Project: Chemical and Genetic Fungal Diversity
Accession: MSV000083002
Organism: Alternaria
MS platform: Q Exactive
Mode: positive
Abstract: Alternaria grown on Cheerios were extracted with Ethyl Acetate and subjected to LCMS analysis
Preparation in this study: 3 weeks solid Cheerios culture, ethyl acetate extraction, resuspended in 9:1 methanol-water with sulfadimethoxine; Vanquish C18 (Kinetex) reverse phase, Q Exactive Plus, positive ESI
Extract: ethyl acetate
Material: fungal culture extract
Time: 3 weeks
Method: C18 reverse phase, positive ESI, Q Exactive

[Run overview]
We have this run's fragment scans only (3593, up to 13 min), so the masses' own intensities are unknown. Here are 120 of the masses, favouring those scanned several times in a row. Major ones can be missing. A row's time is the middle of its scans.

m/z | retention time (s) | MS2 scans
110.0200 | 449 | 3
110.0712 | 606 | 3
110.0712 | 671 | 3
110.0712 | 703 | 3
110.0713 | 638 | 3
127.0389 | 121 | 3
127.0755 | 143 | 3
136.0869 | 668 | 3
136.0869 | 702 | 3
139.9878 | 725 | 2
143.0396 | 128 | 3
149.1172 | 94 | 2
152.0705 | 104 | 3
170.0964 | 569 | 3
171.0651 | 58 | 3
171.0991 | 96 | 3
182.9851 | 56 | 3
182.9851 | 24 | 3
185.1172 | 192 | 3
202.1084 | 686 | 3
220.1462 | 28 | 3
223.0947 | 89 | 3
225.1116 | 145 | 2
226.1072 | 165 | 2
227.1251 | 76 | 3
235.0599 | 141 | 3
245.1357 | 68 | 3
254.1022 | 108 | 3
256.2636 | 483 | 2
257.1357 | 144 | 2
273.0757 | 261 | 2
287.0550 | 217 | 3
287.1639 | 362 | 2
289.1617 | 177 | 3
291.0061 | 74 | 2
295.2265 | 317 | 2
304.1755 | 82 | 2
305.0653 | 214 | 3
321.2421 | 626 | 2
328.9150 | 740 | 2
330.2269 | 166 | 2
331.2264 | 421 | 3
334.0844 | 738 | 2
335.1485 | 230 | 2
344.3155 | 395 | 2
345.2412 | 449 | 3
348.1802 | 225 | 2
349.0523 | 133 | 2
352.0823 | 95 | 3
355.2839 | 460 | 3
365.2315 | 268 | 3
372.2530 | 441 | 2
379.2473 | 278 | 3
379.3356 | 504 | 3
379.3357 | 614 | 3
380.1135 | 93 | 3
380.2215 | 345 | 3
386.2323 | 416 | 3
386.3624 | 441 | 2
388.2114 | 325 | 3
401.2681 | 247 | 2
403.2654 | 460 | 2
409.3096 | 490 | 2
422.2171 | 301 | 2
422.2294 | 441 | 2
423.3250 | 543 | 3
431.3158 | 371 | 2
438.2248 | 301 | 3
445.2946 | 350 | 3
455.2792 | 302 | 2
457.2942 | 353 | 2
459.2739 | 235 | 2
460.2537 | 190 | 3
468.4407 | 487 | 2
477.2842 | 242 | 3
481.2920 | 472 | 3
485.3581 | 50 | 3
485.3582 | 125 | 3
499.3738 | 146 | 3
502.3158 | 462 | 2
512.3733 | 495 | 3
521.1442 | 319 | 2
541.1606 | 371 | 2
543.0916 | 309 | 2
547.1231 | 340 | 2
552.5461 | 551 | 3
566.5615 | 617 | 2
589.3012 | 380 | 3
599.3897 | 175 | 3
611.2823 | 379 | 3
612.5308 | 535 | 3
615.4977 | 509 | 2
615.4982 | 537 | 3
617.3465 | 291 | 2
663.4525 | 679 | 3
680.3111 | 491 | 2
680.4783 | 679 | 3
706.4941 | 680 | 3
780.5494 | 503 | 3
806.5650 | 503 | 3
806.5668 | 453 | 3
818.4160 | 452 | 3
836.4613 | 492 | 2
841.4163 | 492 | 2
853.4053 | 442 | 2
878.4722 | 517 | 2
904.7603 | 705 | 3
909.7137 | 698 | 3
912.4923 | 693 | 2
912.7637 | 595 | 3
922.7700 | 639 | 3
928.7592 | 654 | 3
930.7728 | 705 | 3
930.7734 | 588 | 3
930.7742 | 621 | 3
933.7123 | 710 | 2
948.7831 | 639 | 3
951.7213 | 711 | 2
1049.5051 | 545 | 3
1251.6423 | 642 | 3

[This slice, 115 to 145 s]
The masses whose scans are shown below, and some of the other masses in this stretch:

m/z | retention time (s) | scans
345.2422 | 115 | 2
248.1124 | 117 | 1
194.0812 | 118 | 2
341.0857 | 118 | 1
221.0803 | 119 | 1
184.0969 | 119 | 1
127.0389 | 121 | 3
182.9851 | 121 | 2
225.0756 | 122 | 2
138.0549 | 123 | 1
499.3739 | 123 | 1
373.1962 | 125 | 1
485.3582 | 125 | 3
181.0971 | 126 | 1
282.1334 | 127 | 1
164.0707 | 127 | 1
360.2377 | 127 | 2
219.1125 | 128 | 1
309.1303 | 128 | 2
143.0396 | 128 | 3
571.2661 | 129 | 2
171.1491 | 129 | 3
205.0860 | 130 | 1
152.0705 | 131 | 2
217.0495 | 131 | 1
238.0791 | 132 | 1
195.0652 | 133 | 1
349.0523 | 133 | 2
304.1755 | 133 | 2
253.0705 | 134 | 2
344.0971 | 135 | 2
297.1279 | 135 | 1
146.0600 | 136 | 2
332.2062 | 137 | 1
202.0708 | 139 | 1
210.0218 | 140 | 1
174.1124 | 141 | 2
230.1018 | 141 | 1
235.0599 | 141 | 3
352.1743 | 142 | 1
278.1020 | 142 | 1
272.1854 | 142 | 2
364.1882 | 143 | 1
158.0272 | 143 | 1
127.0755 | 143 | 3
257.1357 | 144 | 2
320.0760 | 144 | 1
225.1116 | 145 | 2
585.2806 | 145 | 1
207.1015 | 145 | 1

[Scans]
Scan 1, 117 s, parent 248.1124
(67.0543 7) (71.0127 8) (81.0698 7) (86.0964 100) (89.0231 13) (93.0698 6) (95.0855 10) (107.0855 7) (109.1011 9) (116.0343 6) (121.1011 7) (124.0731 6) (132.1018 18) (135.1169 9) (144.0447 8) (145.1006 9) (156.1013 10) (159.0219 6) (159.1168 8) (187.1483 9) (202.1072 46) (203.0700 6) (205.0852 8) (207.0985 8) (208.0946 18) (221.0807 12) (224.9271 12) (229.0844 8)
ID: C10H18NO6+; most likely C10H17NO6 as [M+H]+. No structure assigned. Likely class: Carboxylic acids and derivatives.
Peaks:
- 67.0543: C5H7+
- 71.0127: C3H3O2+
- 81.0698: C6H9+
- 86.0964: C5H12N+
- 89.0231: C3H5O3+
- 93.0698: C7H9+
- 95.0855: C7H11+
- 107.0855: C8H11+
- 109.1011: C8H13+
- 116.0343: C4H6NO3+
- 121.1011: C9H13+
- 132.1018: C6H14NO2+
- 144.0447: C9H6NO+
- 156.1013: C8H14NO2+ (loss of C2H4O4)
- 202.1072: C9H16NO4+ (loss of CH2O2)

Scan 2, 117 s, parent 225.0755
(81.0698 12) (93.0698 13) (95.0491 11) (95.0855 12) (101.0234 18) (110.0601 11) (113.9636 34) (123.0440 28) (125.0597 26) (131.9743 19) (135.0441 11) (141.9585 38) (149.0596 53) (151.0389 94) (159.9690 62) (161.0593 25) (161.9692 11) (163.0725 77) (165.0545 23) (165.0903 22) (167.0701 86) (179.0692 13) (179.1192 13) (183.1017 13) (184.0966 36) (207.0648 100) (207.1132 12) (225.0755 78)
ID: C11H13O5+; most likely C11H12O5 as [M+H]+. No structure assigned.
Peaks:
- 81.0698: C6H9+
- 93.0698: C7H9+
- 95.0491: C6H7O+
- 95.0855: C7H11+
- 101.0234: C4H5O3+
- 123.0440: C7H7O2+
- 125.0597: C7H9O2+
- 135.0441: C8H7O2+ (loss of C3H6O3)
- 149.0596: C9H9O2+ (loss of C2H4O3)
- 151.0389: C8H7O3+ (loss of C3H6O2)
- 161.0593: C10H9O2+ (loss of CH2O2 + H2O)
- 165.0545: C9H9O3+ (loss of C2H4O2)
- 167.0701: C9H11O3+ (loss of C2H2O2)
- 179.0692: C10H11O3+ (loss of CH2O2)
- 207.0648: C11H11O4+ (loss of H2O)
- 225.0755: precursor

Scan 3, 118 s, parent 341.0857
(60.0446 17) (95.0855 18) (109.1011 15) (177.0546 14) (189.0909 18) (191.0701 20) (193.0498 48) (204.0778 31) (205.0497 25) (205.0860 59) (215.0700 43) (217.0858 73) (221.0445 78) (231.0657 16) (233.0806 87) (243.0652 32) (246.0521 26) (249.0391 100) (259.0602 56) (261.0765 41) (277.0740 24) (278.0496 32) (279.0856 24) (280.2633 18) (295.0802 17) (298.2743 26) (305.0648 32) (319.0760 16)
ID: C15H17O9+; most likely C15H16O9 as [M+H]+. No structure assigned.
Peaks:
- 95.0855: C7H11+
- 109.1011: C8H13+
- 177.0546: C10H9O3+
- 189.0909: C12H13O2+
- 191.0701: C11H11O3+
- 193.0498: C10H9O4+
- 204.0778: C12H12O3+•
- 205.0497: C11H9O4+
- 205.0860: C12H13O3+
- 215.0700: C13H11O3+
- 217.0858: C13H13O3+
- 221.0445: C11H9O5+
- 231.0657: C13H11O4+
- 233.0806: C13H13O4+
- 243.0652: C14H11O4+
- 246.0521: C13H10O5+•
- 249.0391: C12H9O6+ (loss of C3H8O3)
- 259.0602: C14H11O5+
- 261.0765: C14H13O5+ (loss of CH4O4)
- 279.0856: C14H15O6+ (loss of CH2O3)
- 295.0802: C14H15O7+ (loss of CH2O2)
- 305.0648: C15H13O7+ (loss of 2 H2O)

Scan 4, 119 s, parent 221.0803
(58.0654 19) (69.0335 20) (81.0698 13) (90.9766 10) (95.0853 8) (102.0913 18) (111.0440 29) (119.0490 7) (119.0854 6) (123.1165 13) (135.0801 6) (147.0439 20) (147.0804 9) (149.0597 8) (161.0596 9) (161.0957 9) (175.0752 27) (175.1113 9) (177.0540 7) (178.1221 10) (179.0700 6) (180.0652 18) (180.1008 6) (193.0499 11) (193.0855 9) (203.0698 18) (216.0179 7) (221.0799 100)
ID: Composition C12H13O4+; not identified further.
Peaks:
- 69.0335: C4H5O+
- 81.0698: C6H9+
- 111.0440: C6H7O2+
- 119.0490: C8H7O+
- 119.0854: C9H11+
- 135.0801: C9H11O+ (loss of C3H2O3)
- 147.0439: C9H7O2+ (loss of C3H6O2)
- 147.0804: C10H11O+ (loss of C2H2O3)
- 149.0597: C9H9O2+ (loss of C3H4O2)
- 161.0596: C10H9O2+ (loss of C2H4O2)
- 175.0752: C11H11O2+ (loss of CH2O2)
- 177.0540: C10H9O3+ (loss of C2H4O)
- 179.0700: C10H11O3+ (loss of C2H2O)
- 193.0499: C10H9O4+ (loss of C2H4)
- 193.0855: C11H13O3+ (loss of CO)
- 203.0698: C12H11O3+ (loss of H2O)
- 221.0799: precursor

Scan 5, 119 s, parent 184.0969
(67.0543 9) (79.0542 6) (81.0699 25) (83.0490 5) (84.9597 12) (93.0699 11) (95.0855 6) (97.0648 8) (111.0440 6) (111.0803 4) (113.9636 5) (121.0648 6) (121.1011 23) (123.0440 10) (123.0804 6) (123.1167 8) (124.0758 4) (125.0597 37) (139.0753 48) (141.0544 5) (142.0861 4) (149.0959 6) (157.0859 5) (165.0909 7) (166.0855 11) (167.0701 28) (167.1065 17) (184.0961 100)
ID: Composition C9H14NO3+; not identified further.
Peaks:
- 67.0543: C5H7+
- 79.0542: C6H7+
- 81.0699: C6H9+
- 83.0490: C5H7O+
- 93.0699: C7H9+ (loss of C2H5NO3)
- 95.0855: C7H11+ (loss of C2H3NO3)
- 97.0648: C6H9O+ (loss of C3H5NO2)
- 111.0440: C6H7O2+ (loss of C3H7NO)
- 111.0803: C7H11O+ (loss of C2H3NO2)
- 121.0648: C8H9O+ (loss of CH5NO2)
- 123.0440: C7H7O2+ (loss of C2H7NO)
- 123.0804: C8H11O+ (loss of CH3NO2)
- 124.0758: C7H10NO+ (loss of C2H4O2)
- 125.0597: C7H9O2+ (loss of C2H5NO)
- 139.0753: C8H11O2+ (loss of CH3NO)
- 141.0544: C7H9O3+ (loss of C2H5N)
- 142.0861: C7H12NO2+ (loss of C2H2O)
- 157.0859: C8H13O3+ (loss of HCN)
- 166.0855: C9H12NO2+ (loss of H2O)
- 167.0701: C9H11O3+ (loss of NH3)
- 184.0961: precursor

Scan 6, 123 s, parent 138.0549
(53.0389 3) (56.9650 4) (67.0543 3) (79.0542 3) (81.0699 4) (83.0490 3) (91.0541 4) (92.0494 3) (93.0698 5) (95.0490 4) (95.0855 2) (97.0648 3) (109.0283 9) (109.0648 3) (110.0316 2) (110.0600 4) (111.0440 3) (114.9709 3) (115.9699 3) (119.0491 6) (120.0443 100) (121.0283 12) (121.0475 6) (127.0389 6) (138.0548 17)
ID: Composition C7H8NO2+; not identified further.
Peaks:
- 109.0283: C6H5O2+ (loss of CH3N)
- 120.0443: C7H6NO+ (loss of H2O)
- 121.0283: C7H5O2+ (loss of NH3)
- 138.0548: precursor

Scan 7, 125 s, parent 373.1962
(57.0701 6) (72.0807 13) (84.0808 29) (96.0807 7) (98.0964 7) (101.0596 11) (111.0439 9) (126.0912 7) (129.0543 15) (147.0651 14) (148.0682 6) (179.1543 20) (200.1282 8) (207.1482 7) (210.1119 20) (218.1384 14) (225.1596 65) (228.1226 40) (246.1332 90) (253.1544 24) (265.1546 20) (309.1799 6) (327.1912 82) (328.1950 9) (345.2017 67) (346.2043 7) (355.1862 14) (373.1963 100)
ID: Composition C17H29N2O7+; not identified further.
Peaks:
- 57.0701: C4H9+
- 72.0807: C4H10N+
- 84.0808: C5H10N+
- 96.0807: C6H10N+
- 98.0964: C6H12N+
- 101.0596: C5H9O2+
- 111.0439: C6H7O2+
- 126.0912: C7H12NO+
- 129.0543: C6H9O3+
- 147.0651: C6H11O4+
- 179.1543: C11H19N2+
- 200.1282: C10H18NO3+
- 207.1482: C12H19N2O+
- 210.1119: C11H16NO3+
- 218.1384: C10H20NO4+
- 225.1596: C12H21N2O2+
- 228.1226: C11H18NO4+
- 246.1332: C11H20NO5+
- 253.1544: C13H21N2O3+
- 265.1546: C14H21N2O3+
- 309.1799: C16H25N2O4+ (loss of CH2O2 + H2O)
- 327.1912: C16H27N2O5+ (loss of CH2O2)
- 345.2017: C16H29N2O6+ (loss of CO)
- 355.1862: C17H27N2O6+ (loss of H2O)
- 373.1963: precursor

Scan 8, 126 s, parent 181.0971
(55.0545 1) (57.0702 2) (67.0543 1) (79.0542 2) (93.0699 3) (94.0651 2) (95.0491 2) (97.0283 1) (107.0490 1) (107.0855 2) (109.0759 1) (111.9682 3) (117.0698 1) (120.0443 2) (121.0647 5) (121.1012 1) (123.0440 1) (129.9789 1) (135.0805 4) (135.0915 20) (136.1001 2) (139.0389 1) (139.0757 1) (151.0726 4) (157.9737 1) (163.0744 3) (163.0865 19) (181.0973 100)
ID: Composition C9H13N2O2+; not identified further.
Peaks:
- 55.0545: C4H7+
- 57.0702: C4H9+
- 67.0543: C5H7+
- 79.0542: C6H7+
- 93.0699: C7H9+ (loss of C2H4N2O2)
- 94.0651: C6H8N+ (loss of C3H5NO2)
- 95.0491: C6H7O+ (loss of C3H6N2O)
- 97.0283: C5H5O2+ (loss of C4H8N2)
- 107.0490: C7H7O+ (loss of C2H6N2O)
- 107.0855: C8H11+ (loss of CH2N2O2)
- 109.0759: C6H9N2+ (loss of C3H4O2)
- 120.0443: C7H6NO+ (loss of C2H7NO)
- 121.0647: C8H9O+ (loss of CH4N2O)
- 123.0440: C7H7O2+ (loss of C2H6N2)
- 135.0915: C8H11N2+ (loss of CH2O2)
- 136.1001: C8H12N2+•
- 139.0757: C8H11O2+ (loss of CH2N2)
- 163.0865: C9H11N2O+ (loss of H2O)
- 181.0973: precursor

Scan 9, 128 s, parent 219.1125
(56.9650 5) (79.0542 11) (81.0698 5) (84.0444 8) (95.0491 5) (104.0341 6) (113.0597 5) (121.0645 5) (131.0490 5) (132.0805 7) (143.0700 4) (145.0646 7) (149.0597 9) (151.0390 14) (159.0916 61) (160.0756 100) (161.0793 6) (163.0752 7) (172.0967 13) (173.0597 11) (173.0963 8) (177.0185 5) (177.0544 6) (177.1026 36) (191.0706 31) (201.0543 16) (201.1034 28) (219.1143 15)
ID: C12H15N2O2+; most likely C12H14N2O2 as [M+H]+. No structure assigned. Likely class: Indoles and derivatives.
Peaks:
- 79.0542: C6H7+
- 81.0698: C6H9+
- 84.0444: C4H6NO+
- 95.0491: C6H7O+
- 113.0597: C6H9O2+
- 121.0645: C8H9O+ (loss of C4H6N2O)
- 131.0490: C9H7O+ (loss of C3H8N2O)
- 132.0805: C9H10N+ (loss of C3H5NO2)
- 145.0646: C10H9O+ (loss of C2H6N2O)
- 149.0597: C9H9O2+ (loss of C3H6N2)
- 159.0916: C10H11N2+ (loss of C2H4O2)
- 160.0756: C10H10NO+ (loss of C2H5NO)
- 163.0752: C10H11O2+ (loss of C2H4N2)
- 173.0597: C11H9O2+ (loss of CH6N2)
- 177.1026: C10H13N2O+ (loss of C2H2O)
- 219.1143: precursor

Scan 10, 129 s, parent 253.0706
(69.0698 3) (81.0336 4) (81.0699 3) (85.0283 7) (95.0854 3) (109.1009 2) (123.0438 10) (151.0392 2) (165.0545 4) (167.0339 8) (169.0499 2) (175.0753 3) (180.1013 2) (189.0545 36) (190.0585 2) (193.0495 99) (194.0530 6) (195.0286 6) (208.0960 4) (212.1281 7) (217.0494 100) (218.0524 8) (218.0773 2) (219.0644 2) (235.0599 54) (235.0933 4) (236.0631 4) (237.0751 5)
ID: C12H13O6+; most likely C12H12O6 as [M+H]+. No structure assigned.
Peaks:
- 81.0336: C5H5O+
- 85.0283: C4H5O2+
- 123.0438: C7H7O2+
- 165.0545: C9H9O3+ (loss of C3H4O3)
- 167.0339: C8H7O4+ (loss of C4H6O2)
- 189.0545: C11H9O3+ (loss of CH2O2 + H2O)
- 193.0495: C10H9O4+ (loss of C2H4O2)
- 195.0286: C9H7O5+ (loss of C3H6O)
- 217.0494: C12H9O4+ (loss of 2 H2O)
- 235.0599: C12H11O5+ (loss of H2O)
Structure candidates for C12H12O6 [M+H]+, most likely first:
- 0.12 CC1(O)CC(=O)c2c(CC(=O)O)cc(O)cc2O1 (in silico)
- 0.88 none of these

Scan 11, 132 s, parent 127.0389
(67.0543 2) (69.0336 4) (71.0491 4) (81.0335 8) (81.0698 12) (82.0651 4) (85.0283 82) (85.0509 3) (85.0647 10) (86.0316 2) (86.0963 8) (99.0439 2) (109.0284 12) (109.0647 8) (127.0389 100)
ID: Tentative composition C6H7O3+.
Peaks:
- 69.0336: C4H5O+ (loss of C2H2O2)
- 71.0491: C4H7O+ (loss of C2O2)
- 81.0335: C5H5O+ (loss of CH2O2)
- 85.0283: C4H5O2+ (loss of C2H2O)
- 109.0284: C6H5O2+ (loss of H2O)
- 127.0389: precursor

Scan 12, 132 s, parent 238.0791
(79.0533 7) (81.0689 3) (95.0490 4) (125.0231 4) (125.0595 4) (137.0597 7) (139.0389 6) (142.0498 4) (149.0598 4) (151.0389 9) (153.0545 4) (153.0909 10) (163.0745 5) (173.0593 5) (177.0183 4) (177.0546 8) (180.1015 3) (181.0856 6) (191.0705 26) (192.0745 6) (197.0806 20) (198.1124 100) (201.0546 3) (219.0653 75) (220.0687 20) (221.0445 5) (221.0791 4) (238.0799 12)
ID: C12H13O5+; most likely C12H12O5 as [M+H]+. No structure assigned. The selected precursor is its M+1 isotope peak.

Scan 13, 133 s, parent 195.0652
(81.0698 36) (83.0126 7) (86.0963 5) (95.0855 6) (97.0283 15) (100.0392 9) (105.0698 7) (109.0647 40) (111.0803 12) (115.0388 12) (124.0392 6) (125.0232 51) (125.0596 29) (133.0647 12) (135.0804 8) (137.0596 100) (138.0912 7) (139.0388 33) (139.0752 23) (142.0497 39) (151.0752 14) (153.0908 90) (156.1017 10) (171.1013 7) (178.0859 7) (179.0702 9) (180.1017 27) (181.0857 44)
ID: C10H11O4+; most likely C10H10O4 as [M+H]+. No structure assigned.
Peaks:
- 81.0698: C6H9+
- 83.0126: C4H3O2+
- 95.0855: C7H11+ (loss of C3O4)
- 97.0283: C5H5O2+ (loss of C5H6O2)
- 105.0698: C8H9+ (loss of C2H2O4)
- 109.0647: C7H9O+ (loss of C3H2O3)
- 111.0803: C7H11O+ (loss of C3O3)
- 115.0388: C5H7O3+ (loss of C5H4O)
- 125.0232: C6H5O3+ (loss of C4H6O)
- 125.0596: C7H9O2+ (loss of C3H2O2)
- 133.0647: C9H9O+ (loss of CH2O3)
- 137.0596: C8H9O2+ (loss of C2H2O2)
- 139.0388: C7H7O3+ (loss of C3H4O)
- 139.0752: C8H11O2+ (loss of C2O2)
- 151.0752: C9H11O2+ (loss of CO2)

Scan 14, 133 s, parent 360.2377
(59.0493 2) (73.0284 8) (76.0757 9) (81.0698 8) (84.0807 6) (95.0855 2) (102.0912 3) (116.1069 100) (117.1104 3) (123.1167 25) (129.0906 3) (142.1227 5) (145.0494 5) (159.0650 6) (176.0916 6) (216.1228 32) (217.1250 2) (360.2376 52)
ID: C18H34NO6+; most likely C18H33NO6 as [M+H]+. No structure assigned.
Peaks:
- 73.0284: C3H5O2+
- 76.0757: C3H10NO+
- 81.0698: C6H9+
- 84.0807: C5H10N+
- 116.1069: C6H14NO+
- 123.1167: C9H15+
- 142.1227: C8H16NO+
- 145.0494: C6H9O4+
- 159.0650: C7H11O4+
- 176.0916: C7H14NO4+
- 216.1228: C10H18NO4+
- 360.2376: precursor

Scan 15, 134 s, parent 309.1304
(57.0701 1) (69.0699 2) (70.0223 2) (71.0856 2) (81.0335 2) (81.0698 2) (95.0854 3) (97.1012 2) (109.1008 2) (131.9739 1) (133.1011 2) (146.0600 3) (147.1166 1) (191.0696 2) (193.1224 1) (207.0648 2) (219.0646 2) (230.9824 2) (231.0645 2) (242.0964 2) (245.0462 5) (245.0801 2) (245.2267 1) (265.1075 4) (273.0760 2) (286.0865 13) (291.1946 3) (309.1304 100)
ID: Composition C14H22NaO6+; not identified further. This scan alone may not settle the call.

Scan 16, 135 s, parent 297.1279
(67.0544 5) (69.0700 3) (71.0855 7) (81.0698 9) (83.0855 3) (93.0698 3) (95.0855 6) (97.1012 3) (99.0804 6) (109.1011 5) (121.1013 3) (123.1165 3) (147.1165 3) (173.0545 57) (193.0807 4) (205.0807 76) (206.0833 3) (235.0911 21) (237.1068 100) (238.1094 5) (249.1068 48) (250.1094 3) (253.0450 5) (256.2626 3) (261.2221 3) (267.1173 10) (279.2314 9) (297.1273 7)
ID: Tentative composition C9H18N6NaO4+.
Peaks:
- 67.0544: C5H7+
- 71.0855: C5H11+
- 205.0807: C6H10N6NaO+ (loss of C3H8O3)
- 235.0911: C7H12N6NaO2+ (loss of C2H6O2)
- 237.1068: C7H14N6NaO2+ (loss of C2H4O2)
- 249.1068: C8H14N6NaO2+ (loss of CH4O2)
- 267.1173: C8H16N6NaO3+ (loss of CH2O)
- 297.1273: precursor
Structure candidates for C9H18N6O4 [M+Na]+, most likely first:
- 0.08 COCNc1nc(NCOC)nc(N(CO)CO)n1
- 0.07 COCN(COC)c1nc(N)nc(N(CO)CO)n1
- 0.07 COCN(CO)c1nc(N)nc(N(CO)COC)n1 (in silico)
- 0.78 none of these

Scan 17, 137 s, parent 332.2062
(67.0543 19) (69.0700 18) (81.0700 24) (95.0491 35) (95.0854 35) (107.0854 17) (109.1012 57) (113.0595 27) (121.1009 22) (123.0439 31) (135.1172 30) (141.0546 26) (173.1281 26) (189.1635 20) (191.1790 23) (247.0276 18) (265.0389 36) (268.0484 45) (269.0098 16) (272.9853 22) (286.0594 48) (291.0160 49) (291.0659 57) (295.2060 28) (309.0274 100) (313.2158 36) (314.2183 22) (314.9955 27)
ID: Tentative composition C16H30NO6+. This scan alone may not settle the call. Much of the strong signal is not assigned to this ion.

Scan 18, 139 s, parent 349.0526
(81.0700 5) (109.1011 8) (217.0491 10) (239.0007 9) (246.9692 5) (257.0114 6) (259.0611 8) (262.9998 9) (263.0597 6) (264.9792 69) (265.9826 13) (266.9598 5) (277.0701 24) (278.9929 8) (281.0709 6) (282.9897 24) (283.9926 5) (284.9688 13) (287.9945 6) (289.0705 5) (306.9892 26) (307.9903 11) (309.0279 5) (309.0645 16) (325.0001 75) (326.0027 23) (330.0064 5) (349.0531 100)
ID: Composition C14H14NaO9+; not identified further. Another ion of the same compound would help confirm this. Much of the strong signal is not assigned to this ion.

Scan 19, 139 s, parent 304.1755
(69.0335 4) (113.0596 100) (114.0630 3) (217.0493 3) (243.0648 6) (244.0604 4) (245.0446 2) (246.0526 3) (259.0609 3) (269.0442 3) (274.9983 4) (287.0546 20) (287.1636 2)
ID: Tentatively C=C(C)C(=O)OCCOCCOCCOC(=O)C(=C)C (C14H22O6, [M+NH4]+). Likely class: Carboxylic acids and derivatives.
Peaks:
- 69.0335: C4H5O+
- 113.0596: C6H9O2+
Structure candidates for C14H22O6 [M+NH4]+, most likely first:
- 0.64 C=C(C)C(=O)OCCOCCOCCOC(=O)C(=C)C
- 0.36 none of these

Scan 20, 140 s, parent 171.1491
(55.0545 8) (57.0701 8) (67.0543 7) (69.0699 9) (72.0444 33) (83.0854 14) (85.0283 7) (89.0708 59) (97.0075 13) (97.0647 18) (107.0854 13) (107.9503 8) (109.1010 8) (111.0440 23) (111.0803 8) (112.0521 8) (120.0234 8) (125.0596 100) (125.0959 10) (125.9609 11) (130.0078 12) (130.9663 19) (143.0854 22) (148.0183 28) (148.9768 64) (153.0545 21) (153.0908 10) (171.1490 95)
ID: Tentative composition C9H19N2O+. Much of the strong signal is not assigned to this ion.

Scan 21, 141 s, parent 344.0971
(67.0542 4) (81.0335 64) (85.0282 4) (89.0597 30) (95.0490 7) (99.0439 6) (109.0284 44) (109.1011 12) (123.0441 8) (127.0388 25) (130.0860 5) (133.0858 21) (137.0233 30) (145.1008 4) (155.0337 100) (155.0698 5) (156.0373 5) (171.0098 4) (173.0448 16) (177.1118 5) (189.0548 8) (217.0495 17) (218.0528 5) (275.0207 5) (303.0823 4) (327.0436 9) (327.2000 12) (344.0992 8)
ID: Composition C14H18NO9+; not identified further.
Peaks:
- 67.0542: C5H7+
- 81.0335: C5H5O+
- 85.0282: C4H5O2+
- 89.0597: C4H9O2+
- 95.0490: C6H7O+
- 99.0439: C5H7O2+
- 109.0284: C6H5O2+
- 109.1011: C8H13+
- 123.0441: C7H7O2+
- 127.0388: C6H7O3+
- 133.0858: C6H13O3+
- 137.0233: C7H5O3+
- 155.0337: C7H7O4+
- 155.0698: C8H11O3+
- 173.0448: C7H9O5+
- 189.0548: C11H9O3+
- 217.0495: C12H9O4+
- 344.0992: precursor

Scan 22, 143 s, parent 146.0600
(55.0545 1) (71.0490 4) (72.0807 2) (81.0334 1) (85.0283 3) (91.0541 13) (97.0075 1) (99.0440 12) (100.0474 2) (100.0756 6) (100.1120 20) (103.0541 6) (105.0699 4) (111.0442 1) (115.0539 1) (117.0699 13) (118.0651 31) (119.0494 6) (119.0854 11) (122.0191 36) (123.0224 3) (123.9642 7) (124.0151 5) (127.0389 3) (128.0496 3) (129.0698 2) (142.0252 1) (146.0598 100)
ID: Tentative composition C9H8NO+.

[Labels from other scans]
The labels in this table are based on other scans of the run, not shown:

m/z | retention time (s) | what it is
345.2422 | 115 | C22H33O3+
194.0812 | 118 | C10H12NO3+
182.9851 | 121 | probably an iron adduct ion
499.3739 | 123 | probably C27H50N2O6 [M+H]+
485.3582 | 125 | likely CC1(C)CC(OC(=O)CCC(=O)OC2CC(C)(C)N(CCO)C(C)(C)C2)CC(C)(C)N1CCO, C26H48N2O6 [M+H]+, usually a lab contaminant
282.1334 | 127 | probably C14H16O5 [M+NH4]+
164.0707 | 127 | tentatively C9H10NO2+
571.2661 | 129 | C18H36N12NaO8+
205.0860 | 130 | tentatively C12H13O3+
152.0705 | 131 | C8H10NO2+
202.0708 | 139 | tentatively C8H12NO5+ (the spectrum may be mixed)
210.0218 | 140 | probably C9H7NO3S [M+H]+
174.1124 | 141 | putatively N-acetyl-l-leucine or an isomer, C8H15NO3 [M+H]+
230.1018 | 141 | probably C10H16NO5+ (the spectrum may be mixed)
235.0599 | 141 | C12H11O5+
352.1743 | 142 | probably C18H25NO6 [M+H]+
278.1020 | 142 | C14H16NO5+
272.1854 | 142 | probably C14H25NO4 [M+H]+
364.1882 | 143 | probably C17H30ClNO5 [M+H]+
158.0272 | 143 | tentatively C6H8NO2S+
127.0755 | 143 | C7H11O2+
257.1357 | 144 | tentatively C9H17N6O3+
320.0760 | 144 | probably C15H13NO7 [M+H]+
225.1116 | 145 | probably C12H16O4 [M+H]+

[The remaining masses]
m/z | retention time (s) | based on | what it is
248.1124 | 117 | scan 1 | probably C10H17NO6 [M+H]+
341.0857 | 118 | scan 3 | probably C15H16O9 [M+H]+
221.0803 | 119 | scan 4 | C12H13O4+
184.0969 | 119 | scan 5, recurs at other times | C9H14NO3+ (perhaps background, or a peak's tail)
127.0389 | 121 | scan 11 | tentatively C6H7O3+
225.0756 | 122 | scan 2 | probably C11H12O5 [M+H]+
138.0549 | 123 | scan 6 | C7H8NO2+
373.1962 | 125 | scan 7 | C17H29N2O7+
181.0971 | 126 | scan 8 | C9H13N2O2+
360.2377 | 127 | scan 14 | probably C18H33NO6 [M+H]+
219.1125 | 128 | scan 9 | probably C12H14N2O2 [M+H]+
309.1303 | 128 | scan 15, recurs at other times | probably C14H22NaO6+ (perhaps background, or a peak's tail)
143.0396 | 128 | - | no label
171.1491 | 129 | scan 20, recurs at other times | tentatively C9H19N2O+ (the spectrum may be mixed) (perhaps background, or a peak's tail)
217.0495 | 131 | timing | probably [M+H-2H2O]+ of the molecule that gives 253.0705 (C12H12O6)
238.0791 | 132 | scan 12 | perhaps an isotope peak of C12H13O5+
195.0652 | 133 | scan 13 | probably C10H10O4 [M+H]+
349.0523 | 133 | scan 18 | probably C14H14NaO9+ (the spectrum may be mixed)
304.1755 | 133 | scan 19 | tentatively C=C(C)C(=O)OCCOCCOCCOC(=O)C(=C)C, C14H22O6 [M+NH4]+, usually a lab contaminant
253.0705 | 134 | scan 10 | probably C12H12O6 [M+H]+
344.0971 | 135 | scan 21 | C14H18NO9+
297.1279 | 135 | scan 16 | tentatively C9H18N6NaO4+
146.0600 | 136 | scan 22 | tentatively C9H8NO+
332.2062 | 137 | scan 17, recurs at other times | tentatively C16H30NO6+ (the spectrum may be mixed) (perhaps background, or a peak's tail)
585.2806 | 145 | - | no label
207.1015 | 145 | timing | probably [M+H-H2O]+ of the molecule that gives 225.1116 (C12H16O4)

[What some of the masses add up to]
- At 134 s, 2 masses probably come from one molecule, C12H12O6: 253.0705 [M+H]+ and 217.0495 [M+H-2H2O]+.
- At 145 s, 2 masses probably come from one molecule, C12H16O4: 225.1116 [M+H]+ and 207.1015 [M+H-H2O]+.